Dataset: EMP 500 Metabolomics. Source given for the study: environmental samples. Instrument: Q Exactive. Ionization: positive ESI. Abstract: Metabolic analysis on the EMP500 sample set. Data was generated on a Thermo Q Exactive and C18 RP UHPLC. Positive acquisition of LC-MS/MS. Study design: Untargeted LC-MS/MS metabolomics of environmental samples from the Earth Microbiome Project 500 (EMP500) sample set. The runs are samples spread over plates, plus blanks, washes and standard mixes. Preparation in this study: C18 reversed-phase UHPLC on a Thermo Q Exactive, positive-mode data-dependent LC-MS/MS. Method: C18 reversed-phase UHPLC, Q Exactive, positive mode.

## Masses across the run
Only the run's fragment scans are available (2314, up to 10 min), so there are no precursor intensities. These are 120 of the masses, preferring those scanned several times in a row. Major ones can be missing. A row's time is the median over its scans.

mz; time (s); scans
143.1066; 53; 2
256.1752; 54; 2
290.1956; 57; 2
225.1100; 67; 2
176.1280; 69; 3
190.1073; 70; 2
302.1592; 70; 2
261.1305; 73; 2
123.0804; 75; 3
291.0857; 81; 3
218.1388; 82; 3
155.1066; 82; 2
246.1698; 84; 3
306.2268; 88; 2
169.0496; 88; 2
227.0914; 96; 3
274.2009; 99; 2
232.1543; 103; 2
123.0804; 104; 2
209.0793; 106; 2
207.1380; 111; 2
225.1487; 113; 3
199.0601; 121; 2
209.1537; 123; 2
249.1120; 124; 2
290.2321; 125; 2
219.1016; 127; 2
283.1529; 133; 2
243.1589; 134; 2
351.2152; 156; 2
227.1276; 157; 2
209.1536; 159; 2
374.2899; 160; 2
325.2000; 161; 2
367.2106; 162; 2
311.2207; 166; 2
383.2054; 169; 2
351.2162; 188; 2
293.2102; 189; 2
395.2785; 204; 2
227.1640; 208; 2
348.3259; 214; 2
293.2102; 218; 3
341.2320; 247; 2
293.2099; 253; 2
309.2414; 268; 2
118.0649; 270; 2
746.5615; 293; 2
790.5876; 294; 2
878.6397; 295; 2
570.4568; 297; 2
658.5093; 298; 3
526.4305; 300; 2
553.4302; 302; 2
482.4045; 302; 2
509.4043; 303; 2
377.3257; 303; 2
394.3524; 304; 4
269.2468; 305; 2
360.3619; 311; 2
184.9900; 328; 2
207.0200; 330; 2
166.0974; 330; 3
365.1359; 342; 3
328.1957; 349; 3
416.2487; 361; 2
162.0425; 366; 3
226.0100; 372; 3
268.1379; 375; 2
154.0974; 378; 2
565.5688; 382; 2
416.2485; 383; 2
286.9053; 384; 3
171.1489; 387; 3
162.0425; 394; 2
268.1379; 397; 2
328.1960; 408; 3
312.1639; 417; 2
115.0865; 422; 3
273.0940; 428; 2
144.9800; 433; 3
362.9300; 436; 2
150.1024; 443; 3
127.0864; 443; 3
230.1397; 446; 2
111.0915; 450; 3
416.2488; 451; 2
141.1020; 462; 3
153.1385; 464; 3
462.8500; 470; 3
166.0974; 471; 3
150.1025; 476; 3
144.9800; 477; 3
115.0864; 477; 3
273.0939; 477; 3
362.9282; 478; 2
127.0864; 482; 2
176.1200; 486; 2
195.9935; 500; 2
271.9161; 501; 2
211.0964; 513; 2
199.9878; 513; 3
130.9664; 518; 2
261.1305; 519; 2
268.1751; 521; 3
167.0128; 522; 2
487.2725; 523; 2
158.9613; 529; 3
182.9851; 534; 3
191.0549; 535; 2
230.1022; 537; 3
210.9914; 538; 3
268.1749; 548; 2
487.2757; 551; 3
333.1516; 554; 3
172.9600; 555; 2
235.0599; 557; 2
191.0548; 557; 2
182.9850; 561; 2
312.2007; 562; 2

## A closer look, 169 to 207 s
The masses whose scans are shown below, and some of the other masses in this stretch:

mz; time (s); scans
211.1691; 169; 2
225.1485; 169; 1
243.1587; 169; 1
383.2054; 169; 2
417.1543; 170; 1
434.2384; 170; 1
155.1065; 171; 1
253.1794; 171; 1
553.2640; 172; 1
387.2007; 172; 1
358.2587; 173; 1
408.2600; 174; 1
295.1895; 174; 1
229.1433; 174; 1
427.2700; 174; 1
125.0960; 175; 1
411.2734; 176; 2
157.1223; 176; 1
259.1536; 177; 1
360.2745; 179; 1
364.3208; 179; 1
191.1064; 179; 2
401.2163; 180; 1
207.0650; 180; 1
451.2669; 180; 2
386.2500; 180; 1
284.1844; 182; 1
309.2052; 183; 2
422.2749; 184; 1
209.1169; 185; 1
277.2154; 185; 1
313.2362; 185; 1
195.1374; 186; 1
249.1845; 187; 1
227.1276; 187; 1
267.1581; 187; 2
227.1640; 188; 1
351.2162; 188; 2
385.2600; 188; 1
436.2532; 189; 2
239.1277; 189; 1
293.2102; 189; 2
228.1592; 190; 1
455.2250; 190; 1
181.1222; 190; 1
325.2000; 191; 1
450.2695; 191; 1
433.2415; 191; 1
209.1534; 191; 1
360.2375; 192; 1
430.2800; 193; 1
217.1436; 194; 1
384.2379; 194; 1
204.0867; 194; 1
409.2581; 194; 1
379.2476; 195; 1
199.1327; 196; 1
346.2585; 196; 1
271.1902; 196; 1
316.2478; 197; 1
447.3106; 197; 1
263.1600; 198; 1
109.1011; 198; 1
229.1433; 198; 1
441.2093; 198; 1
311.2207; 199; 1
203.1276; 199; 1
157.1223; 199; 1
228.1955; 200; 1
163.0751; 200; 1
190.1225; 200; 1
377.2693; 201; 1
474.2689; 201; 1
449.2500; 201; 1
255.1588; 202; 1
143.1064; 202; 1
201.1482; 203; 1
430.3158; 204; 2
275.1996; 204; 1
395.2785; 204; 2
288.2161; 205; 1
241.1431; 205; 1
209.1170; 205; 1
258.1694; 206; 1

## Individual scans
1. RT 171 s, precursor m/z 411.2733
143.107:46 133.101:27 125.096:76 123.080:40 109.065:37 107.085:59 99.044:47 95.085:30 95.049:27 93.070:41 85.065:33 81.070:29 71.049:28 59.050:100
Likely formula C23H38O6 ([M+H]+, ion C23H39O6+).
Assigned peaks:
  m/z 59.050 C3H7O+
  m/z 71.049 C4H7O+
  m/z 81.070 C6H9+
  m/z 85.065 C5H9O+
  m/z 93.070 C7H9+
  m/z 95.049 C6H7O+
  m/z 95.085 C7H11+
  m/z 99.044 C5H7O2+
  m/z 107.085 C8H11+
  m/z 109.065 C7H9O+
  m/z 123.080 C8H11O+
  m/z 125.096 C8H13O+
  m/z 133.101 C10H13+
  m/z 143.107 C8H15O2+

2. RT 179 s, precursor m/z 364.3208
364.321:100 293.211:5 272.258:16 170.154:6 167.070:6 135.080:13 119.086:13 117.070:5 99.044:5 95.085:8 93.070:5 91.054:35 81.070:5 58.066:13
Best ion formula, uncertain: C23H42NO2+.
Structure candidates, most likely first:
  benzoxonium chloride, CCCCCCCCCCCC[N+](CCO)(CCO)Cc1ccccc1 as [M]+ (0.47)
  CCCCCC(O)C=CC1C(O)CC2C=C(CCCCCN(C)C)CC21 as [M+H]+ (0.05)
  Terminaline, CC(C1CCC2C3CCC4C(O)C(O)CCC4(C)C3CCC21C)N(C)C as [M+H]+ (0.03)
  other (0.45)
Assigned peaks:
  m/z 58.066 C3H8N+
  m/z 81.070 C6H9+
  m/z 91.054 C7H7+
  m/z 93.070 C7H9+
  m/z 95.085 C7H11+
  m/z 99.044 C5H7O2+
  m/z 117.070 C9H9+
  m/z 119.086 C9H11+
  m/z 135.080 C9H11O+
  m/z 170.154 C10H20NO+
  m/z 272.258 C16H34NO2+
  m/z 364.321 precursor

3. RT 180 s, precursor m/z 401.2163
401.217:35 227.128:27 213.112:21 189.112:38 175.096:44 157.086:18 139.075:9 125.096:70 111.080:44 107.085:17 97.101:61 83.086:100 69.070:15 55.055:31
Best ion formula, uncertain: C20H33O8+.
Assigned peaks:
  m/z 55.055 C4H7+
  m/z 69.070 C5H9+
  m/z 83.086 C6H11+
  m/z 97.101 C7H13+
  m/z 107.085 C8H11+
  m/z 111.080 C7H11O+
  m/z 125.096 C8H13O+
  m/z 139.075 C8H11O2+
  m/z 157.086 C8H13O3+
  m/z 175.096 C8H15O4+
  m/z 189.112 C9H17O4+
  m/z 213.112 C11H17O4+
  m/z 227.128 C12H19O4+
  m/z 401.217 precursor

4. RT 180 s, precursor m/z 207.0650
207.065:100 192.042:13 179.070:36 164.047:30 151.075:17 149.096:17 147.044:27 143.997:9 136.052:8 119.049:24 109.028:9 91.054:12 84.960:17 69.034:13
Composition C11H11O4+; not identified further.
Assigned peaks:
  m/z 69.034 C4H5O+
  m/z 91.054 C7H7+
  m/z 109.028 C6H5O2+
  m/z 119.049 C8H7O+
  m/z 136.052 C8H8O2+•
  m/z 147.044 C9H7O2+
  m/z 151.075 C9H11O2+
  m/z 164.047 C9H8O3+•
  m/z 179.070 C10H11O3+
  m/z 192.042 C10H8O4+•
  m/z 207.065 precursor

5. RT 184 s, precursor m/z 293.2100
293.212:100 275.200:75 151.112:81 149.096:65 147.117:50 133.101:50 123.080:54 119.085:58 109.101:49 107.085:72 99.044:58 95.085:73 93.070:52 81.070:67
Composition C18H29O3+; not identified further. Class: Fatty Acyls.
Assigned peaks:
  m/z 81.070 C6H9+
  m/z 93.070 C7H9+
  m/z 95.085 C7H11+
  m/z 99.044 C5H7O2+
  m/z 107.085 C8H11+
  m/z 109.101 C8H13+
  m/z 119.085 C9H11+
  m/z 123.080 C8H11O+
  m/z 133.101 C10H13+
  m/z 147.117 C11H15+
  m/z 149.096 C10H13O+
  m/z 151.112 C10H15O+
  m/z 275.200 C18H27O2+
  m/z 293.212 precursor

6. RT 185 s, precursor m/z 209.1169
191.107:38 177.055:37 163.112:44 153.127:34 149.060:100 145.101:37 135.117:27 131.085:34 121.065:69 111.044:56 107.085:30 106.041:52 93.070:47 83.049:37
Composition C12H17O3+; not identified further.
Assigned peaks:
  m/z 83.049 C5H7O+
  m/z 93.070 C7H9+
  m/z 106.041 C7H6O+•
  m/z 107.085 C8H11+
  m/z 111.044 C6H7O2+
  m/z 121.065 C8H9O+
  m/z 131.085 C10H11+
  m/z 135.117 C10H15+
  m/z 145.101 C11H13+
  m/z 149.060 C9H9O2+
  m/z 153.127 C10H17O+
  m/z 163.112 C11H15O+
  m/z 191.107 C12H15O2+

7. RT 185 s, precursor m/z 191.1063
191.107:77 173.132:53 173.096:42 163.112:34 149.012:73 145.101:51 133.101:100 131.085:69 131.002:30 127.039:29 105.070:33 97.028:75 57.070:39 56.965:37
Composition C12H15O2+; not identified further.
Assigned peaks:
  m/z 57.070 C4H9+
  m/z 97.028 C5H5O2+
  m/z 105.070 C8H9+
  m/z 131.085 C10H11+
  m/z 133.101 C10H13+
  m/z 145.101 C11H13+
  m/z 163.112 C11H15O+
  m/z 173.096 C12H13O+
  m/z 191.107 precursor

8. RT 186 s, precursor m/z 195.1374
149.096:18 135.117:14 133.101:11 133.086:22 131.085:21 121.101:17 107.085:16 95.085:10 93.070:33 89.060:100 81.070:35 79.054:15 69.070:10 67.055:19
Composition C12H19O2+; not identified further.
Assigned peaks:
  m/z 67.055 C5H7+
  m/z 69.070 C5H9+
  m/z 79.054 C6H7+
  m/z 81.070 C6H9+
  m/z 93.070 C7H9+
  m/z 95.085 C7H11+
  m/z 107.085 C8H11+
  m/z 121.101 C9H13+
  m/z 131.085 C10H11+
  m/z 133.101 C10H13+
  m/z 135.117 C10H15+
  m/z 149.096 C10H13O+

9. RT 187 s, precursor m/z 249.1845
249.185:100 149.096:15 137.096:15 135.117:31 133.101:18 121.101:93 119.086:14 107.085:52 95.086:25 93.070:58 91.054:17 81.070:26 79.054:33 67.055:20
Composition C16H25O2+; not identified further.
Assigned peaks:
  m/z 67.055 C5H7+
  m/z 79.054 C6H7+
  m/z 81.070 C6H9+
  m/z 91.054 C7H7+
  m/z 93.070 C7H9+
  m/z 95.086 C7H11+
  m/z 107.085 C8H11+
  m/z 119.086 C9H11+
  m/z 121.101 C9H13+
  m/z 133.101 C10H13+
  m/z 135.117 C10H15+
  m/z 137.096 C9H13O+
  m/z 149.096 C10H13O+
  m/z 249.185 precursor

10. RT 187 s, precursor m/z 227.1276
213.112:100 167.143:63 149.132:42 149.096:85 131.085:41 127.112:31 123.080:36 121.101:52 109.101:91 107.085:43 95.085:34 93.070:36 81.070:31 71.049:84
Composition C12H19O4+; not identified further. Possibly formed in the source.
Assigned peaks:
  m/z 71.049 C4H7O+
  m/z 81.070 C6H9+
  m/z 93.070 C7H9+
  m/z 95.085 C7H11+
  m/z 107.085 C8H11+
  m/z 109.101 C8H13+
  m/z 121.101 C9H13+
  m/z 123.080 C8H11O+
  m/z 127.112 C8H15O+
  m/z 131.085 C10H11+
  m/z 149.096 C10H13O+
  m/z 149.132 C11H17+
  m/z 213.112 C11H17O4+

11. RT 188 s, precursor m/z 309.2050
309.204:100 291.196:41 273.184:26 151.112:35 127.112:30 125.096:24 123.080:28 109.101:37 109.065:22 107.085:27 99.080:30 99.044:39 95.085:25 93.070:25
Composition C18H29O4+; not identified further.
Assigned peaks:
  m/z 93.070 C7H9+
  m/z 95.085 C7H11+
  m/z 99.044 C5H7O2+
  m/z 99.080 C6H11O+
  m/z 107.085 C8H11+
  m/z 109.065 C7H9O+
  m/z 109.101 C8H13+
  m/z 123.080 C8H11O+
  m/z 125.096 C8H13O+
  m/z 127.112 C8H15O+
  m/z 151.112 C10H15O+
  m/z 273.184 C18H25O2+
  m/z 291.196 C18H27O3+
  m/z 309.204 precursor

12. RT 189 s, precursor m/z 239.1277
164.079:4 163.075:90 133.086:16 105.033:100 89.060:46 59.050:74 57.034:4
Likely formula C13H18O4 ([M+H]+, ion C13H19O4+).
Structure candidates for C13H18O4 [M+H]+, most likely first:
  2-[2-(2-methoxyethoxy)ethoxy]-1-phenylethanone, COCCOCCOCC(=O)c1ccccc1 (0.14)
  1-(2-hydroxypropoxy)propan-2-yl benzoate, CC(O)COCC(C)OC(=O)c1ccccc1 (0.09)
  other (0.77)
Assigned peaks:
  m/z 57.034 C3H5O+
  m/z 59.050 C3H7O+
  m/z 89.060 C4H9O2+
  m/z 105.033 C7H5O+
  m/z 133.086 C6H13O3+
  m/z 163.075 C10H11O2+

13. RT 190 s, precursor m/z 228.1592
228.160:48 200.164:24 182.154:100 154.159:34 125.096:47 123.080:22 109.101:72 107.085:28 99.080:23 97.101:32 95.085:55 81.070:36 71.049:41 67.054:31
Composition C12H22NO3+; not identified further.
Assigned peaks:
  m/z 67.054 C5H7+
  m/z 71.049 C4H7O+
  m/z 81.070 C6H9+
  m/z 95.085 C7H11+
  m/z 97.101 C7H13+
  m/z 99.080 C6H11O+
  m/z 107.085 C8H11+
  m/z 109.101 C8H13+
  m/z 123.080 C8H11O+
  m/z 125.096 C8H13O+
  m/z 154.159 C10H20N+
  m/z 182.154 C11H20NO+
  m/z 200.164 C11H22NO2+
  m/z 228.160 precursor

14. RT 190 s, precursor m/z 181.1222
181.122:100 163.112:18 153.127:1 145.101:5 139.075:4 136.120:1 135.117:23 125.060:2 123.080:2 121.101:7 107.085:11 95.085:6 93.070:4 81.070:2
Neutral formula C11H16O2 ([M+H]+); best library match Dihydroactinidiolide, SMILES CC1(C)CCCC2(C)OC(=O)C=C12. A positional isomer or stereoisomer could give the same spectrum. Belongs to Benzofurans.
Assigned peaks:
  m/z 81.070 C6H9+
  m/z 93.070 C7H9+
  m/z 95.085 C7H11+
  m/z 107.085 C8H11+
  m/z 121.101 C9H13+
  m/z 123.080 C8H11O+
  m/z 125.060 C7H9O2+
  m/z 135.117 C10H15+
  m/z 139.075 C8H11O2+
  m/z 145.101 C11H13+
  m/z 153.127 C10H17O+
  m/z 163.112 C11H15O+
  m/z 181.122 precursor

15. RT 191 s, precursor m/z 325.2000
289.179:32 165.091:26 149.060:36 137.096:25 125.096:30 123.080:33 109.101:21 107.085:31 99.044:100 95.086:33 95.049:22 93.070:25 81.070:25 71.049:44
Likely formula C18H28O5 ([M+H]+, ion C18H29O5+).
Structure candidates for C18H28O5 [M+H]+, most likely first:
  Hymeglusin, CC(=CC(=O)O)C=C(C)CC(C)CCCCC1OC(=O)C1CO (0.09)
  CC12CC3OCCCC3OC1CC1OC3CCCOC3CC1O2 (0.05)
  other (0.86)
Assigned peaks:
  m/z 71.049 C4H7O+
  m/z 81.070 C6H9+
  m/z 93.070 C7H9+
  m/z 95.049 C6H7O+
  m/z 95.086 C7H11+
  m/z 99.044 C5H7O2+
  m/z 107.085 C8H11+
  m/z 109.101 C8H13+
  m/z 123.080 C8H11O+
  m/z 125.096 C8H13O+
  m/z 137.096 C9H13O+
  m/z 149.060 C9H9O2+
  m/z 165.091 C10H13O2+
  m/z 289.179 C18H25O3+

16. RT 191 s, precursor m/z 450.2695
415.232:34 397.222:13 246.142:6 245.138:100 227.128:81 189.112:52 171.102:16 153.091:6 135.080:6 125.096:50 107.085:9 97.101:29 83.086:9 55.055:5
Best ion formula, uncertain: C21H40NO9+.
Assigned peaks:
  m/z 55.055 C4H7+
  m/z 83.086 C6H11+
  m/z 97.101 C7H13+
  m/z 107.085 C8H11+
  m/z 125.096 C8H13O+
  m/z 135.080 C9H11O+
  m/z 153.091 C9H13O2+
  m/z 171.102 C9H15O3+
  m/z 189.112 C9H17O4+
  m/z 227.128 C12H19O4+
  m/z 245.138 C12H21O5+
  m/z 397.222 C21H33O7+
  m/z 415.232 C21H35O8+

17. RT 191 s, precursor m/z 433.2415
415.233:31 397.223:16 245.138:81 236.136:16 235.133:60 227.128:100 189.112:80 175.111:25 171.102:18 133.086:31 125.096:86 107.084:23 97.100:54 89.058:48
Best ion formula, uncertain: C21H37O9+.
Assigned peaks:
  m/z 125.096 C8H13O+
  m/z 133.086 C6H13O3+
  m/z 171.102 C9H15O3+
  m/z 175.111 C12H15O+
  m/z 189.112 C9H17O4+
  m/z 227.128 C12H19O4+
  m/z 235.133 C14H19O3+
  m/z 245.138 C12H21O5+
  m/z 397.223 C21H33O7+
  m/z 415.233 C21H35O8+

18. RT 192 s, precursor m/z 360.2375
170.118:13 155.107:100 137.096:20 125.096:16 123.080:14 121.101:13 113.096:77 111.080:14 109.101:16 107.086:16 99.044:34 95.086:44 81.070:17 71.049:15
Likely formula C18H30O6 ([M+NH4]+, ion C18H34NO6+).
Assigned peaks:
  m/z 71.049 C4H7O+
  m/z 81.070 C6H9+
  m/z 95.086 C7H11+
  m/z 99.044 C5H7O2+
  m/z 107.086 C8H11+
  m/z 109.101 C8H13+
  m/z 111.080 C7H11O+
  m/z 113.096 C7H13O+
  m/z 121.101 C9H13+
  m/z 123.080 C8H11O+
  m/z 125.096 C8H13O+
  m/z 137.096 C9H13O+
  m/z 155.107 C9H15O2+
  m/z 170.118 C9H16NO2+

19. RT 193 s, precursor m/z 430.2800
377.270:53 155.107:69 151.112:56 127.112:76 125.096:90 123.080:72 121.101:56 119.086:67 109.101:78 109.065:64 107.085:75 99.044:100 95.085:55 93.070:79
Likely formula C22H36O7 ([M+NH4]+, ion C22H40NO7+).
Assigned peaks:
  m/z 93.070 C7H9+
  m/z 95.085 C7H11+
  m/z 99.044 C5H7O2+
  m/z 107.085 C8H11+
  m/z 109.065 C7H9O+
  m/z 109.101 C8H13+
  m/z 119.086 C9H11+
  m/z 121.101 C9H13+
  m/z 123.080 C8H11O+
  m/z 125.096 C8H13O+
  m/z 127.112 C8H15O+
  m/z 151.112 C10H15O+
  m/z 155.107 C9H15O2+

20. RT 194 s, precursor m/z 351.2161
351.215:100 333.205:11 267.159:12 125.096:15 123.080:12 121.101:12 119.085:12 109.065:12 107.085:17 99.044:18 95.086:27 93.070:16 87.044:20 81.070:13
Likely formula C20H30O5 ([M+H]+, ion C20H31O5+).
Assigned peaks:
  m/z 81.070 C6H9+
  m/z 87.044 C4H7O2+
  m/z 93.070 C7H9+
  m/z 95.086 C7H11+
  m/z 99.044 C5H7O2+
  m/z 107.085 C8H11+
  m/z 109.065 C7H9O+
  m/z 119.085 C9H11+
  m/z 121.101 C9H13+
  m/z 123.080 C8H11O+
  m/z 125.096 C8H13O+
  m/z 267.159 C15H23O4+
  m/z 333.205 C20H29O4+
  m/z 351.215 precursor

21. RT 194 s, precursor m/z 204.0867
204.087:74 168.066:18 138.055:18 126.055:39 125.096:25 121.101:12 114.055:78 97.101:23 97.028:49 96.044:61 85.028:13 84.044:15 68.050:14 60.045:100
Composition C8H14NO5+; not identified further. Class: Organooxygen compounds.
Assigned peaks:
  m/z 60.045 C2H6NO+
  m/z 68.050 C4H6N+
  m/z 84.044 C4H6NO+
  m/z 85.028 C4H5O2+
  m/z 96.044 C5H6NO+
  m/z 97.028 C5H5O2+
  m/z 97.101 C7H13+
  m/z 114.055 C5H8NO2+
  m/z 126.055 C6H8NO2+
  m/z 138.055 C7H8NO2+
  m/z 168.066 C8H10NO3+
  m/z 204.087 precursor

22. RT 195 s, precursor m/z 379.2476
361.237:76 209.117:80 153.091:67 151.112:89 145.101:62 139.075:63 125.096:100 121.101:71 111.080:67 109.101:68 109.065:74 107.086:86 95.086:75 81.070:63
Best ion formula, uncertain: C22H35O5+.
Assigned peaks:
  m/z 81.070 C6H9+
  m/z 95.086 C7H11+
  m/z 107.086 C8H11+
  m/z 109.065 C7H9O+
  m/z 109.101 C8H13+
  m/z 111.080 C7H11O+
  m/z 121.101 C9H13+
  m/z 125.096 C8H13O+
  m/z 139.075 C8H11O2+
  m/z 145.101 C11H13+
  m/z 151.112 C10H15O+
  m/z 153.091 C9H13O2+
  m/z 209.117 C12H17O3+
  m/z 361.237 C22H33O4+

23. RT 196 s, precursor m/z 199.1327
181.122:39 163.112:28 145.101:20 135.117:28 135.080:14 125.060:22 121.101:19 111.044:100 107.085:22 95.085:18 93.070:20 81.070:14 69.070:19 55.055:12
Likely formula C11H18O3 ([M+H]+, ion C11H19O3+).
Assigned peaks:
  m/z 55.055 C4H7+
  m/z 69.070 C5H9+
  m/z 81.070 C6H9+
  m/z 93.070 C7H9+
  m/z 95.085 C7H11+
  m/z 107.085 C8H11+
  m/z 111.044 C6H7O2+
  m/z 121.101 C9H13+
  m/z 125.060 C7H9O2+
  m/z 135.080 C9H11O+
  m/z 135.117 C10H15+
  m/z 145.101 C11H13+
  m/z 163.112 C11H15O+
  m/z 181.122 C11H17O2+

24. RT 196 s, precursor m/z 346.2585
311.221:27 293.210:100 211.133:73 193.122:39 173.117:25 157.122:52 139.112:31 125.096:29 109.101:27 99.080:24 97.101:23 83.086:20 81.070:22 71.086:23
Likely formula C18H32O5 ([M+NH4]+, ion C18H36NO5+).
Assigned peaks:
  m/z 71.086 C5H11+
  m/z 81.070 C6H9+
  m/z 83.086 C6H11+
  m/z 97.101 C7H13+
  m/z 99.080 C6H11O+
  m/z 109.101 C8H13+
  m/z 125.096 C8H13O+
  m/z 139.112 C9H15O+
  m/z 157.122 C9H17O2+
  m/z 173.117 C9H17O3+
  m/z 293.210 C18H29O3+
  m/z 311.221 C18H31O4+

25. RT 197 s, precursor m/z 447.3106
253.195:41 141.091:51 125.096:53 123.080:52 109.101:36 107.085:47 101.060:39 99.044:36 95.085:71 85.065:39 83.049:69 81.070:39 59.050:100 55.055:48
Best ion formula, uncertain: C27H43O5+.
Assigned peaks:
  m/z 55.055 C4H7+
  m/z 59.050 C3H7O+
  m/z 81.070 C6H9+
  m/z 83.049 C5H7O+
  m/z 85.065 C5H9O+
  m/z 95.085 C7H11+
  m/z 99.044 C5H7O2+
  m/z 101.060 C5H9O2+
  m/z 107.085 C8H11+
  m/z 109.101 C8H13+
  m/z 123.080 C8H11O+
  m/z 125.096 C8H13O+
  m/z 141.091 C8H13O2+
  m/z 253.195 C19H25+

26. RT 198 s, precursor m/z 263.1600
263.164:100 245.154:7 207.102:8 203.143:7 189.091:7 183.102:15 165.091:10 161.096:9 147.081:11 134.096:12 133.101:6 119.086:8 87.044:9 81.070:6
Fragments with one fitting formula: 87.044 C4H7O2+, 81.070 C6H9+.

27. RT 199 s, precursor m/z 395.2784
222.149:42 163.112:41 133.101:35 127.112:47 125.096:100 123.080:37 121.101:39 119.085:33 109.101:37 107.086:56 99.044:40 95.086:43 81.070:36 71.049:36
Composition C23H39O5+; not identified further.
Assigned peaks:
  m/z 71.049 C4H7O+
  m/z 81.070 C6H9+
  m/z 95.086 C7H11+
  m/z 99.044 C5H7O2+
  m/z 107.086 C8H11+
  m/z 109.101 C8H13+
  m/z 119.085 C9H11+
  m/z 121.101 C9H13+
  m/z 123.080 C8H11O+
  m/z 125.096 C8H13O+
  m/z 127.112 C8H15O+
  m/z 133.101 C10H13+
  m/z 163.112 C11H15O+

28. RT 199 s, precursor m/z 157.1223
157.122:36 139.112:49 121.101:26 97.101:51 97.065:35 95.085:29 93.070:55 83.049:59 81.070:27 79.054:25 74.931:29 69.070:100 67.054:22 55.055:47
Composition C9H17O2+; not identified further.
Assigned peaks:
  m/z 55.055 C4H7+
  m/z 67.054 C5H7+
  m/z 69.070 C5H9+
  m/z 79.054 C6H7+
  m/z 81.070 C6H9+
  m/z 83.049 C5H7O+
  m/z 93.070 C7H9+
  m/z 95.085 C7H11+
  m/z 97.065 C6H9O+
  m/z 97.101 C7H13+
  m/z 121.101 C9H13+
  m/z 139.112 C9H15O+
  m/z 157.122 precursor

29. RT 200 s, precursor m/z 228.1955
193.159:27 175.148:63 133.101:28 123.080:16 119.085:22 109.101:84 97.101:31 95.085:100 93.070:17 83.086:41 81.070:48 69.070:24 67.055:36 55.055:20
Composition C13H26NO2+; not identified further. Class: Fatty Acyls.
Assigned peaks:
  m/z 55.055 C4H7+
  m/z 67.055 C5H7+
  m/z 69.070 C5H9+
  m/z 81.070 C6H9+
  m/z 83.086 C6H11+
  m/z 93.070 C7H9+
  m/z 95.085 C7H11+
  m/z 97.101 C7H13+
  m/z 109.101 C8H13+
  m/z 119.085 C9H11+
  m/z 123.080 C8H11O+
  m/z 133.101 C10H13+
  m/z 175.148 C13H19+
  m/z 193.159 C13H21O+

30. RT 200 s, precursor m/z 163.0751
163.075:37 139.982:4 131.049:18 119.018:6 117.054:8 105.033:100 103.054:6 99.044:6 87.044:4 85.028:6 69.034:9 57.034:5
Composition C10H11O2+; not identified further. Possibly formed in the source.
Assigned peaks:
  m/z 57.034 C3H5O+
  m/z 69.034 C4H5O+
  m/z 85.028 C4H5O2+
  m/z 87.044 C4H7O2+
  m/z 99.044 C5H7O2+
  m/z 103.054 C8H7+
  m/z 105.033 C7H5O+
  m/z 131.049 C9H7O+
  m/z 163.075 precursor

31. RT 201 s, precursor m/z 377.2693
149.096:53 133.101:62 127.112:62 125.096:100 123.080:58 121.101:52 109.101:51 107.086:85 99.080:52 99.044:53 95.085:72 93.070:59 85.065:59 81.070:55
Best ion formula, uncertain: C23H37O4+.
Assigned peaks:
  m/z 81.070 C6H9+
  m/z 85.065 C5H9O+
  m/z 93.070 C7H9+
  m/z 95.085 C7H11+
  m/z 99.044 C5H7O2+
  m/z 99.080 C6H11O+
  m/z 107.086 C8H11+
  m/z 109.101 C8H13+
  m/z 121.101 C9H13+
  m/z 123.080 C8H11O+
  m/z 125.096 C8H13O+
  m/z 127.112 C8H15O+
  m/z 133.101 C10H13+
  m/z 149.096 C10H13O+

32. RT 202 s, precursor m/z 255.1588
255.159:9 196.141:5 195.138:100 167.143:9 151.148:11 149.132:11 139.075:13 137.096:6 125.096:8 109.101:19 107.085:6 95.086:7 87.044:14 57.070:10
Composition C14H23O4+; not identified further.
Assigned peaks:
  m/z 57.070 C4H9+
  m/z 87.044 C4H7O2+
  m/z 95.086 C7H11+
  m/z 107.085 C8H11+
  m/z 109.101 C8H13+
  m/z 125.096 C8H13O+
  m/z 137.096 C9H13O+
  m/z 139.075 C8H11O2+
  m/z 149.132 C11H17+
  m/z 151.148 C11H19+
  m/z 167.143 C11H19O+
  m/z 195.138 C12H19O2+
  m/z 255.159 precursor

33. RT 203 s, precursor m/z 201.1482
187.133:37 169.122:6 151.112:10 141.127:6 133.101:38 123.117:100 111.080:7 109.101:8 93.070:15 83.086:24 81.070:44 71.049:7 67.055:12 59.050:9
Likely formula C11H20O3 ([M+H]+, ion C11H21O3+). Class: Fatty Acyls.
Structure candidates for C11H20O3 [M+H]+, most likely first:
  Methyl 9-oxodecanoate, COC(=O)CCCCCCCC(C)=O (0.43)
  methyl (2S,4S,6R)-2,4,6-trimethyl-7-oxoheptanoate, COC(=O)C(C)CC(C)CC(C)C=O (0.05)
  other (0.52)
Assigned peaks:
  m/z 59.050 C3H7O+
  m/z 67.055 C5H7+
  m/z 71.049 C4H7O+
  m/z 81.070 C6H9+
  m/z 83.086 C6H11+
  m/z 93.070 C7H9+
  m/z 109.101 C8H13+
  m/z 111.080 C7H11O+
  m/z 123.117 C9H15+
  m/z 133.101 C10H13+
  m/z 141.127 C9H17O+
  m/z 151.112 C10H15O+
  m/z 169.122 C10H17O2+
  m/z 187.133 C10H19O3+

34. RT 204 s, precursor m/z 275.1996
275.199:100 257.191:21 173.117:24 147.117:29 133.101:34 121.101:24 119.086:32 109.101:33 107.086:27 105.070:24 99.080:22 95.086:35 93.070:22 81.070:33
Composition C18H27O2+; not identified further. Class: Fatty Acyls.
Assigned peaks:
  m/z 81.070 C6H9+
  m/z 93.070 C7H9+
  m/z 95.086 C7H11+
  m/z 99.080 C6H11O+
  m/z 105.070 C8H9+
  m/z 107.086 C8H11+
  m/z 109.101 C8H13+
  m/z 119.086 C9H11+
  m/z 121.101 C9H13+
  m/z 133.101 C10H13+
  m/z 147.117 C11H15+
  m/z 257.191 C18H25O+
  m/z 275.199 precursor

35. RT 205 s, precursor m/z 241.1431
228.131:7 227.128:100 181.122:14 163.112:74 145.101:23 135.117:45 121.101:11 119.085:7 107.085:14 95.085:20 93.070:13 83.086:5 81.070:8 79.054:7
Likely formula C13H20O4 ([M+H]+, ion C13H21O4+).
Assigned peaks:
  m/z 79.054 C6H7+
  m/z 81.070 C6H9+
  m/z 83.086 C6H11+
  m/z 93.070 C7H9+
  m/z 95.085 C7H11+
  m/z 107.085 C8H11+
  m/z 119.085 C9H11+
  m/z 121.101 C9H13+
  m/z 135.117 C10H15+
  m/z 145.101 C11H13+
  m/z 163.112 C11H15O+
  m/z 181.122 C11H17O2+
  m/z 227.128 C12H19O4+

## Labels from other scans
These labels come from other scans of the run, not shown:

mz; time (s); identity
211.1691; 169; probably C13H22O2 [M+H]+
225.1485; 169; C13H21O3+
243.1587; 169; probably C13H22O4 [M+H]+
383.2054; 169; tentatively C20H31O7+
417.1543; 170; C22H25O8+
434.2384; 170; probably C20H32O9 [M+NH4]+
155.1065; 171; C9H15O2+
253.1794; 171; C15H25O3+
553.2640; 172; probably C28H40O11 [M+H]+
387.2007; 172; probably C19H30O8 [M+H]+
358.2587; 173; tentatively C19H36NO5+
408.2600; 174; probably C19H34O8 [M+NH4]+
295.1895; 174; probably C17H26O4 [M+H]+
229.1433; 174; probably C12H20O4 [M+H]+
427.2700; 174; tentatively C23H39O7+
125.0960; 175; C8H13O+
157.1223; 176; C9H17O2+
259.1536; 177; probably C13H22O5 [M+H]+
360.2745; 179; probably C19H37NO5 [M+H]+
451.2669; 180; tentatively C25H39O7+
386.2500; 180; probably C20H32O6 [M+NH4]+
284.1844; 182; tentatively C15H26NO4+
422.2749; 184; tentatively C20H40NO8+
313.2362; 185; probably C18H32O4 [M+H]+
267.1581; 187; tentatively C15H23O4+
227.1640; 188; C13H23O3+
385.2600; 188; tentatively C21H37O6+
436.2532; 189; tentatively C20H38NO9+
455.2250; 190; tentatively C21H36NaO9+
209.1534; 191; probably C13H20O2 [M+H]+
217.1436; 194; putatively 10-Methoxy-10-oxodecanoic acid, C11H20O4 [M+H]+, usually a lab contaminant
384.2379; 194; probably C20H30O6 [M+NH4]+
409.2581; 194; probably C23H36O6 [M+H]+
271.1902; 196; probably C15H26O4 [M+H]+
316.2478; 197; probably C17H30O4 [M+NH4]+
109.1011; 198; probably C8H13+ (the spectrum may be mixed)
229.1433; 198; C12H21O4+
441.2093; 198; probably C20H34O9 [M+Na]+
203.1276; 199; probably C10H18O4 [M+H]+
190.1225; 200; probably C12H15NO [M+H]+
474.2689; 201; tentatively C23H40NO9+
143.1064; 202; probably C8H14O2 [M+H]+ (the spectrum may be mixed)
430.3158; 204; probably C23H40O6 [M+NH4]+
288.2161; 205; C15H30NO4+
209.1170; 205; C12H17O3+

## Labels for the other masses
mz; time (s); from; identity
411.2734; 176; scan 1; probably C23H38O6 [M+H]+
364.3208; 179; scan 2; tentatively C23H42NO2+
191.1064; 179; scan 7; C12H15O2+
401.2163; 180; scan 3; tentatively C20H33O8+
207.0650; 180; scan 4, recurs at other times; C11H11O4+ (perhaps background, or a peak's tail)
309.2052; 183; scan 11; C18H29O4+
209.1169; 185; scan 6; C12H17O3+
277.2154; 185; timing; probably [M+H-2H2O]+ of the molecule that gives 313.2362 (C18H32O4)
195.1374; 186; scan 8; C12H19O2+
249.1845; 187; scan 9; C16H25O2+
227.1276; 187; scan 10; C12H19O4+
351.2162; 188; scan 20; probably C20H30O5 [M+H]+
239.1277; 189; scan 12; probably C13H18O4 [M+H]+
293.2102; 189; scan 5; C18H29O3+
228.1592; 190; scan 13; C12H22NO3+
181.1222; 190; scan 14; putatively Dihydroactinidiolide, C11H16O2 [M+H]+
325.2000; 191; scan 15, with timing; probably [M+H-H2O]+ of the molecule that gives 360.2375 (C18H30O6)
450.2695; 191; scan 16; tentatively C21H40NO9+
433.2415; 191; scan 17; tentatively C21H37O9+
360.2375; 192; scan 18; probably C18H30O6 [M+NH4]+
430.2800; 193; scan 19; probably C22H36O7 [M+NH4]+
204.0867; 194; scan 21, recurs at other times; C8H14NO5+ (perhaps background, or a peak's tail)
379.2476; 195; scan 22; tentatively C22H35O5+
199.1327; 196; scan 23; probably C11H18O3 [M+H]+
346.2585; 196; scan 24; probably C18H32O5 [M+NH4]+
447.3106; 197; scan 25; tentatively C27H43O5+
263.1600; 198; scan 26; unknown
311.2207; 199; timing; probably [M+H-H2O]+ of the molecule that gives 346.2585 (C18H32O5)
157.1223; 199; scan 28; C9H17O2+
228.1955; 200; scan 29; C13H26NO2+
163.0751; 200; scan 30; C10H11O2+
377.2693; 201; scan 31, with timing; probably [M+H-2H2O]+ of the molecule that gives 430.3158 (C23H40O6)
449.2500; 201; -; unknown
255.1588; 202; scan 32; C14H23O4+
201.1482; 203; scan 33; probably C11H20O3 [M+H]+
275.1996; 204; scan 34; C18H27O2+
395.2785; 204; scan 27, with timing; probably [M+H-H2O]+ of the molecule that gives 430.3158 (C23H40O6)
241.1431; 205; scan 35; probably C13H20O4 [M+H]+
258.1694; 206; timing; probably [M+NH4]+ of the molecule that gives 241.1431 (C13H20O4)

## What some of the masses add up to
- At 185 s, 2 masses probably come from one molecule, C18H32O4: 313.2362 [M+H]+ and 277.2154 [M+H-2H2O]+.
- At 192 s, 2 masses probably come from one molecule, C18H30O6: 360.2375 [M+NH4]+ and 325.2000 [M+H-H2O]+.
- At 196 s, 2 masses probably come from one molecule, C18H32O5: 346.2585 [M+NH4]+ and 311.2207 [M+H-H2O]+.
- At 204 s, 3 masses probably come from one molecule, C23H40O6: 430.3158 [M+NH4]+, 395.2785 [M+H-H2O]+ and 377.2693 [M+H-2H2O]+.
- At 205 s, 2 masses probably come from one molecule, C13H20O4: 241.1431 [M+H]+ and 258.1694 [M+NH4]+.